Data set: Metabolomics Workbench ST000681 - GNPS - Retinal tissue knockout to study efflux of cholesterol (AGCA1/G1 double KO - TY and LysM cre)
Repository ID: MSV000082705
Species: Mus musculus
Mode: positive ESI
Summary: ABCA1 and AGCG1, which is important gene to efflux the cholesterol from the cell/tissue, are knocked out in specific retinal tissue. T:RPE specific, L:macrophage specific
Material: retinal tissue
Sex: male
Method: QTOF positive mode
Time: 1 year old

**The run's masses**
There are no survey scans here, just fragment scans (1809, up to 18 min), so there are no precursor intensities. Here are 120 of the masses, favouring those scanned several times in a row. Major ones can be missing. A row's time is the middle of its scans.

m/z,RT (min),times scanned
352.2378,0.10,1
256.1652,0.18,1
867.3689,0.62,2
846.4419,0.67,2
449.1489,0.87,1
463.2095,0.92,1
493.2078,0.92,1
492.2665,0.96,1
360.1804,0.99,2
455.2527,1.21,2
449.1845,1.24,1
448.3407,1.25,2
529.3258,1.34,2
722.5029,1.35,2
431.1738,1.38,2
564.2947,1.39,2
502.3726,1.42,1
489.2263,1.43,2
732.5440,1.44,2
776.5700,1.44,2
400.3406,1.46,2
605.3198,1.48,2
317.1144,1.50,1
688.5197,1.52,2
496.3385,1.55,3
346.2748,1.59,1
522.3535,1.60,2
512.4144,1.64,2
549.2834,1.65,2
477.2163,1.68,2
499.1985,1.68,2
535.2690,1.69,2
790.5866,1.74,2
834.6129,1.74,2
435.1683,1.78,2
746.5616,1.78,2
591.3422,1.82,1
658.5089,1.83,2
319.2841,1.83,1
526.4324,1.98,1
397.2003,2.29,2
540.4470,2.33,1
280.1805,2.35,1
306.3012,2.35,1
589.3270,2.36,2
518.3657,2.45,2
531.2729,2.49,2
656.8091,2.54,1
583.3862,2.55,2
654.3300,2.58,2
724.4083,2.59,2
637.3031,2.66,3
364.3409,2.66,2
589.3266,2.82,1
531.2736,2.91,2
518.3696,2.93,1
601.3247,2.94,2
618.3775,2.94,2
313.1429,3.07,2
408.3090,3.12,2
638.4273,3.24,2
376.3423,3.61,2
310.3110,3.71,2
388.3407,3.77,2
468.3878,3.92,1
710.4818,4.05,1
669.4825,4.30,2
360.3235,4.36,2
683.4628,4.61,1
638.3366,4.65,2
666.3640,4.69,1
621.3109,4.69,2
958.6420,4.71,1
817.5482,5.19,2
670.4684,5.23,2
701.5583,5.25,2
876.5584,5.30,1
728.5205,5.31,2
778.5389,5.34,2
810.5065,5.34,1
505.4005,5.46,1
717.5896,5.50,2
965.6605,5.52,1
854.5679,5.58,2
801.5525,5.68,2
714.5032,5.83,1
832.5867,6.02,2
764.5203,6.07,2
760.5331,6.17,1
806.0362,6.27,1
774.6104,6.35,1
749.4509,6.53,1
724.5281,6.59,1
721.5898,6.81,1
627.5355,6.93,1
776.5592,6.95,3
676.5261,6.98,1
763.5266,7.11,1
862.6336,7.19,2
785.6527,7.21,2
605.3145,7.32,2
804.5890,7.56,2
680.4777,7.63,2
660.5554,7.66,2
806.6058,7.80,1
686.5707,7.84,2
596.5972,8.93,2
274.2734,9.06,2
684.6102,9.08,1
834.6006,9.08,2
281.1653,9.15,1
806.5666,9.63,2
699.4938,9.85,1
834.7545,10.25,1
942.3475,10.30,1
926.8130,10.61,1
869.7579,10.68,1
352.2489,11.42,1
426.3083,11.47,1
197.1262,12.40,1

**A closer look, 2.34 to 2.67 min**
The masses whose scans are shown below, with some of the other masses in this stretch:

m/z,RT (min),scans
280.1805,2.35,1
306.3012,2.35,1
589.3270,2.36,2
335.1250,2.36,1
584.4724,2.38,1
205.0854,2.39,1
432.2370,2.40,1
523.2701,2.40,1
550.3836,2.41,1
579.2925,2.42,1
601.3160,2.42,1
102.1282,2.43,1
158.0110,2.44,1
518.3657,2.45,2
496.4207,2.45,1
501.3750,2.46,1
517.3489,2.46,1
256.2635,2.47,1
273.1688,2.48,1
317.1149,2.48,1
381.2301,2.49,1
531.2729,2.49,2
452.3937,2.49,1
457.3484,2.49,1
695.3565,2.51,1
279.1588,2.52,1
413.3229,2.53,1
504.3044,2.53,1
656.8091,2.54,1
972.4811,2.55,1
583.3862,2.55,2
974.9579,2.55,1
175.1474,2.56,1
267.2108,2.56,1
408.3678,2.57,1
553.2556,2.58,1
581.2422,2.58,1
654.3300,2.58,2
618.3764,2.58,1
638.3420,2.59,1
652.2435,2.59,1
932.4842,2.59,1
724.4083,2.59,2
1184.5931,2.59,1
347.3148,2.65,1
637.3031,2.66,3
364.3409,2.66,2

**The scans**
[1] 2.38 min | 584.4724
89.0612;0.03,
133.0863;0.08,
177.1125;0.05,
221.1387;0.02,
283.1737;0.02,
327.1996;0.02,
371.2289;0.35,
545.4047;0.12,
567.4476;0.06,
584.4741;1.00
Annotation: Tentatively CCCCCCCCCCCCCCOCCOCCOCCOCCOCCOCCOCCOCCO or a related isomer (C30H62O9, [M+NH4]+). (p = 0.50). Likely class: Organooxygen compounds.
Peak assignments:
  133.0863 = C6H13O3+
  177.1125 = C8H17O4+
  221.1387 = C10H21O5+
  371.2289 = C16H35O9+
  567.4476 = C30H63O9+ (NH3 lost)
  584.4741 = C30H66NO9+ precursor
Chance of each structure for C30H62O9 [M+NH4]+:
  CCCCCCCCCCCCCCOCCOCCOCCOCCOCCOCCOCCOCCO: 39%
  CCCCCCCCCCCCC(C)OCCOCCOCCOCCOCCOCCOCCOCCO (in silico): 5%
  none of these: 56%

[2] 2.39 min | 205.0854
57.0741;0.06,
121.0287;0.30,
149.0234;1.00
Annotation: Likely Monobutyl phthalate, CCCCOC(=O)c1ccccc1C(=O)O or a close isomer (C12H14O4, [M+H-H2O]+). (p = 0.86). Likely class: Benzene and substituted derivatives.
Peak assignments:
  121.0287 = C7H5O2+ (C5H8O lost)
  149.0234 = C8H5O3+ (C4H8 lost)
Chance of each structure for C12H14O4 [M+H-H2O]+:
  Monobutyl phthalate, CCCCOC(=O)c1ccccc1C(=O)O: 41%
  none of these: 59%

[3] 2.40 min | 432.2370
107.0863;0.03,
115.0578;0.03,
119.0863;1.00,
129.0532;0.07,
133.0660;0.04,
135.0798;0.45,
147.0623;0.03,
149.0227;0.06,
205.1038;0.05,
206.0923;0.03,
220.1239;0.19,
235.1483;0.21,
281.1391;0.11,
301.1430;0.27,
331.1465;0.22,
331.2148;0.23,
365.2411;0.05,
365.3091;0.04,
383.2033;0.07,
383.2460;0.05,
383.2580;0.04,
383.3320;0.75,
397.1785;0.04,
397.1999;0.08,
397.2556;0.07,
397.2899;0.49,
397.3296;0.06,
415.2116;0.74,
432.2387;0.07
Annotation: Neutral losses: NH3 to 415.2116. Low-mass fragments fit 119.0863 C9H11+.

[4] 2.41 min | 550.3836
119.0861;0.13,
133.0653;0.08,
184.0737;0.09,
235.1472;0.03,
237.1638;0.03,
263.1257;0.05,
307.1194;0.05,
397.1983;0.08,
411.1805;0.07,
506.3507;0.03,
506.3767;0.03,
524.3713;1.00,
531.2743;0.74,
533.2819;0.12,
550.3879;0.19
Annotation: Best ion formula, uncertain: C28H57NO7P+. (p = 0.72).
Peak assignments:
  119.0861 = C9H11+
  133.0653 = C9H9O+
  184.0737 = C5H15NO4P+
  524.3713 = C26H55NO7P+ (C2H2 lost)
  550.3879 = C28H57NO7P+ precursor

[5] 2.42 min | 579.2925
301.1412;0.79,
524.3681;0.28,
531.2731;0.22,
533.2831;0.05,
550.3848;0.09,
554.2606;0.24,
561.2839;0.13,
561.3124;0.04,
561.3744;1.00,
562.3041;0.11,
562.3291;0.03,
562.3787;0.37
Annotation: Best ion formula, uncertain: C32H44NaO8+. Much of the strong signal is not assigned to this ion.

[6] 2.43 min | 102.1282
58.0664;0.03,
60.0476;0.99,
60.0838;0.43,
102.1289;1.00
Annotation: Best ion formula, uncertain: C6H16N+. Much of the strong signal is not assigned to this ion.

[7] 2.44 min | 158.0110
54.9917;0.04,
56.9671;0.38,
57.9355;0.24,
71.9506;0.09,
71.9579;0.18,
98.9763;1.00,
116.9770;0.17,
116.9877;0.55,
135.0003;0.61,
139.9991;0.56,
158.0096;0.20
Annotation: Reads as inorganic or metal-containing ion. (p = 0.80)

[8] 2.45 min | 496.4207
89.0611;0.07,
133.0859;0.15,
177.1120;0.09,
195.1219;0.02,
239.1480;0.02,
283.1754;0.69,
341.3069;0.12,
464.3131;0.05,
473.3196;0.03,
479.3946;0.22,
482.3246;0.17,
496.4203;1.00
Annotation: Ion C26H58NO7+, likely [M+NH4]+ of C26H54O7; structure open. (p = 0.96).
Peak assignments:
  283.1754 = C12H27O7+
  479.3946 = C26H55O7+ (NH3 lost)
  496.4203 = C26H58NO7+ precursor

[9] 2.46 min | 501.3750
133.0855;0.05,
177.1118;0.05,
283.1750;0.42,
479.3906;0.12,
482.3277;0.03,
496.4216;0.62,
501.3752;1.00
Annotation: Appears at about the same time as scan 8, and the two masses fit one molecule, C26H54O7, as [M+NH4]+ there and [M+Na]+ here. That would make the ion C26H54NaO7+.

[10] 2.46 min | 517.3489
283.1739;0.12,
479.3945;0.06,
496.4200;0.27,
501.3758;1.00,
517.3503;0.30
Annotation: Comes out with scan 8, and together they fit one molecule, C26H54O7, as [M+NH4]+ there and [M+K]+ here. The ion is then C26H54KO7+.

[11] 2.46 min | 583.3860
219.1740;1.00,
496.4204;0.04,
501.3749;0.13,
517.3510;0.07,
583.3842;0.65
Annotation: Best ion formula, uncertain: C33H51N4O5+. (p = 0.57).
Peak assignments:
  219.1740 = C15H23O+
  583.3842 = C33H51N4O5+ precursor
Chance of each structure for C33H47N3O5 [M+NH4]+:
  CC(C)(C)c1cc(Cn2c(=O)[nH]c(=O)n(Cc3cc(C(C)(C)C)c(O)c(C(C)(C)C)c3)c2=O)cc(C(C)(C)C)c1O: 46%
  none of these: 54%

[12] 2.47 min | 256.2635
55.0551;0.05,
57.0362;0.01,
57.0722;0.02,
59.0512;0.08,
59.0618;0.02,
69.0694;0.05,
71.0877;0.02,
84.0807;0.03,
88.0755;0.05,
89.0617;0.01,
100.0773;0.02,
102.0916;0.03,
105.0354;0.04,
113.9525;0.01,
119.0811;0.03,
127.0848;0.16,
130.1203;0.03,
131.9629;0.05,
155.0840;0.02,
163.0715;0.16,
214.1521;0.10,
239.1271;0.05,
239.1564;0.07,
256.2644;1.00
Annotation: Best ion formula, uncertain: C16H34NO+. The call may need more than this one scan.

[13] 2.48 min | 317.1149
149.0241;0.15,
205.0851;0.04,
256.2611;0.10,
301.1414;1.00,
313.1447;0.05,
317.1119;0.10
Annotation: Composition C16H22KO4+; not identified further. Much of the strong signal is not assigned to this ion.

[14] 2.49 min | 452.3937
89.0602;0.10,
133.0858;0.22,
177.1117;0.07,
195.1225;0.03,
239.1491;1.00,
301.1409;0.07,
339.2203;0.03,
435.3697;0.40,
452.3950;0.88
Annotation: Ion C24H54NO6+, likely [M+NH4]+ of C24H50O6; structure open. (p = 0.98).
Peak assignments:
  239.1491 = C10H23O6+
  435.3697 = C24H51O6+ (NH3 lost)
  452.3950 = C24H54NO6+ precursor
Chance of each structure for C24H50O6 [M+NH4]+:
  CCCCCCCCCCCCCCOCCOCCOCCOCCOCCO: 43%
  CCCCCCCCCCCCC(C)OCCOCCOCCOCCOCCO (in silico): 5%
  none of these: 52%

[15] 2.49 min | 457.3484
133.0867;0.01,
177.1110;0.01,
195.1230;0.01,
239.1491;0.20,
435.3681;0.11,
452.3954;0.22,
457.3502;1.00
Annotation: Appears at about the same time as scan 14, and the two masses fit one molecule, C24H50O6, as [M+NH4]+ there and [M+Na]+ here. The ion is then C24H50NaO6+.

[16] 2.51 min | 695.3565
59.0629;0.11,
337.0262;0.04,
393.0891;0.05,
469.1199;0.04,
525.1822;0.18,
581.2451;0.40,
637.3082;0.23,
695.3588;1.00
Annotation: Best ion formula, uncertain: C35H57N2O8P2+. Another ion of the same compound would help confirm this. (p = 0.67).
Peak assignments:
  469.1199 = C21H27O8P2+
  525.1822 = C25H35O8P2+
  581.2451 = C29H43O8P2+
  637.3082 = C33H51O8P2+ (C2H6N2 lost)
  695.3588 = C35H57N2O8P2+ precursor

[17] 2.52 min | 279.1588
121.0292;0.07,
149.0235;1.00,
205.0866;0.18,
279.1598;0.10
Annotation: Tentatively Dibutyl phthalate, CCCCOC(=O)c1ccccc1C(=O)OCCCC or a related isomer (C16H22O4, [M+H]+). (p = 0.52). Likely class: Benzene and substituted derivatives.
Peak assignments:
  121.0292 = C7H5O2+
  149.0235 = C8H5O3+
  205.0866 = C12H13O3+ (C4H10O lost)
  279.1598 = C16H23O4+ precursor
Chance of each structure for C16H22O4 [M+H]+:
  Dibutyl phthalate, CCCCOC(=O)c1ccccc1C(=O)OCCCC: 41%
  Octyl hydrogen phthalate, CCCCCCCCOC(=O)c1ccccc1C(=O)O: 10%
  Butyl isobutyl phthalate, CCCCOC(=O)c1ccccc1C(=O)OCC(C)C: 8%
  Diisobutyl phthalate, CC(C)COC(=O)c1ccccc1C(=O)OCC(C)C: 6%
  none of these: 35%

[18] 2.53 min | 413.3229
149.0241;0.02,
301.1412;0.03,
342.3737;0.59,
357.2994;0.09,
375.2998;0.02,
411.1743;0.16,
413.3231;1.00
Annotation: Composition C22H46NaO5+; not identified further. Another ion of the same compound would help confirm this.

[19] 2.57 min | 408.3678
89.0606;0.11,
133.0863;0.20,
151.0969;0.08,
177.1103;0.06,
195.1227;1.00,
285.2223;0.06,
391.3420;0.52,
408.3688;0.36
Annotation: Tentatively 2-[2-[2-(2-tetradecoxyethoxy)ethoxy]ethoxy]ethanol, CCCCCCCCCCCCCCOCCOCCOCCOCCO or a related isomer (C22H46O5, [M+NH4]+). (p = 0.51).
Peak assignments:
  151.0969 = C6H15O4+
  195.1227 = C8H19O5+
  391.3420 = C22H47O5+ (NH3 lost)
  408.3688 = C22H50NO5+ precursor

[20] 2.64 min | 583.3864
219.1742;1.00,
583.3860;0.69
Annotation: Best ion formula, uncertain: C33H51N4O5+. (p = 0.57).
Peak assignments:
  219.1742 = C15H23O+
  583.3860 = C33H51N4O5+ precursor
Chance of each structure for C33H47N3O5 [M+NH4]+:
  CC(C)(C)c1cc(Cn2c(=O)[nH]c(=O)n(Cc3cc(C(C)(C)C)c(O)c(C(C)(C)C)c3)c2=O)cc(C(C)(C)C)c1O: 46%
  none of these: 54%

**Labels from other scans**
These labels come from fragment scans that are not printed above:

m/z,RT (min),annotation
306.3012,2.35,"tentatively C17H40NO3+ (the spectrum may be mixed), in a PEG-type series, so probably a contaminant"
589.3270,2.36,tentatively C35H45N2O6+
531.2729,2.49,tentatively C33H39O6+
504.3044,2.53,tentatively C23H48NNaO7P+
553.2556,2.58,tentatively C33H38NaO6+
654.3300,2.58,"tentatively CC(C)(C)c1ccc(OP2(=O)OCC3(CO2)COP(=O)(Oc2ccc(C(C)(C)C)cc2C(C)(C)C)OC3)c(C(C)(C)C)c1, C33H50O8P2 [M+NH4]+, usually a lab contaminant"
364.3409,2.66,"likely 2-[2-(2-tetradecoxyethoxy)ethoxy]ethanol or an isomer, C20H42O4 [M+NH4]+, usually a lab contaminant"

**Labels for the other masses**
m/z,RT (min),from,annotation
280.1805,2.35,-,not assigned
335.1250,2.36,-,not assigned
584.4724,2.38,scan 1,"tentatively CCCCCCCCCCCCCCOCCOCCOCCOCCOCCOCCOCCOCCO or an isomer, C30H62O9 [M+NH4]+, usually a lab contaminant"
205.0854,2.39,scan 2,"likely Monobutyl phthalate or an isomer, C12H14O4 [M+H-H2O]+, usually a lab contaminant"
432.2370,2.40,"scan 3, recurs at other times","not assigned (perhaps background, or a peak's tail)"
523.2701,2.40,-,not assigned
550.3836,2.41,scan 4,tentatively C28H57NO7P+
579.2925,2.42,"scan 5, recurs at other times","tentatively C32H44NaO8+ (the spectrum may be mixed) (perhaps background, or a peak's tail)"
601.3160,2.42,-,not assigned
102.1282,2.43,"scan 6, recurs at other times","tentatively C6H16N+ (the spectrum may be mixed) (perhaps background, or a peak's tail)"
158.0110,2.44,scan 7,probably an inorganic or metal-containing ion
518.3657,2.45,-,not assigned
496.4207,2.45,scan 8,"probably C26H54O7 [M+NH4]+, in a PEG-type series, so probably a contaminant"
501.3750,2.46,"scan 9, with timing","probably [M+Na]+ of the molecule that gives 496.4207 (C26H54O7), in a PEG-type series, so probably a contaminant"
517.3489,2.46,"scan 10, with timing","probably [M+K]+ of the molecule that gives 496.4207 (C26H54O7), in a PEG-type series, so probably a contaminant"
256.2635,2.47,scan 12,tentatively C16H34NO+
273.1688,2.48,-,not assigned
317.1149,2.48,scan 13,probably C16H22KO4+ (the spectrum may be mixed)
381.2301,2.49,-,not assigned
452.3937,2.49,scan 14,"probably C24H50O6 [M+NH4]+, in a PEG-type series, so probably a contaminant"
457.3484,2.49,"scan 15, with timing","probably [M+Na]+ of the molecule that gives 452.3937 (C24H50O6), in a PEG-type series, so probably a contaminant"
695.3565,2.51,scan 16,tentatively C35H57N2O8P2+
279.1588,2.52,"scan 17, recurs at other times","tentatively Dibutyl phthalate or an isomer, C16H22O4 [M+H]+, usually a lab contaminant (perhaps background, or a peak's tail)"
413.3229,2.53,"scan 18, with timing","probably [M+Na]+ of the molecule that gives 408.3678 (C22H46O5), usually a lab contaminant"
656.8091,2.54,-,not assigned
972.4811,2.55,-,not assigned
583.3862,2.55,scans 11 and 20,tentatively C33H51N4O5+
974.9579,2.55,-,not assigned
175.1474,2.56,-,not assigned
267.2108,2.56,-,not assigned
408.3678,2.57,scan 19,"tentatively 2-[2-[2-(2-tetradecoxyethoxy)ethoxy]ethoxy]ethanol or an isomer, C22H46O5 [M+NH4]+, usually a lab contaminant"
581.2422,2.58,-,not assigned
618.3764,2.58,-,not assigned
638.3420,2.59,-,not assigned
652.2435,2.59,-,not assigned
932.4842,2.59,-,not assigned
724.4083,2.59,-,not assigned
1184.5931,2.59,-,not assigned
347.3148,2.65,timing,"probably [M+H]+ of the molecule that gives 364.3409 (likely 2-[2-(2-tetradecoxyethoxy)ethoxy]ethanol or an isomer), usually a lab contaminant"
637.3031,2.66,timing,"probably [M+H]+ of the molecule that gives 654.3300 (C33H50O8P2), usually a lab contaminant"

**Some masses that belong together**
- At 2.45 min, 3 masses probably come from one molecule, C26H54O7, in a PEG-type series, so probably a contaminant: 496.4207 [M+NH4]+, 501.3750 [M+Na]+ and 517.3489 [M+K]+.
- At 2.49 min, 2 masses probably come from one molecule, C24H50O6, in a PEG-type series, so probably a contaminant: 452.3937 [M+NH4]+ and 457.3484 [M+Na]+.
- At 2.57 min, 2 masses probably come from one molecule, tentatively 2-[2-[2-(2-tetradecoxyethoxy)ethoxy]ethoxy]ethanol or an isomer (C22H46O5), usually a lab contaminant: 408.3678 [M+NH4]+ and 413.3229 [M+Na]+.
- At 2.58 min, 2 masses probably come from one molecule, tentatively CC(C)(C)c1ccc(OP2(=O)OCC3(CO2)COP(=O)(Oc2ccc(C(C)(C)C)cc2C(C)(C)C)OC3)c(C(C)(C)C)c1 (C33H50O8P2), usually a lab contaminant: 654.3300 [M+NH4]+ and 637.3031 [M+H]+.
- At 2.66 min, 2 masses probably come from one molecule, likely 2-[2-(2-tetradecoxyethoxy)ethoxy]ethanol or an isomer (C20H42O4), usually a lab contaminant: 364.3409 [M+NH4]+ and 347.3148 [M+H]+.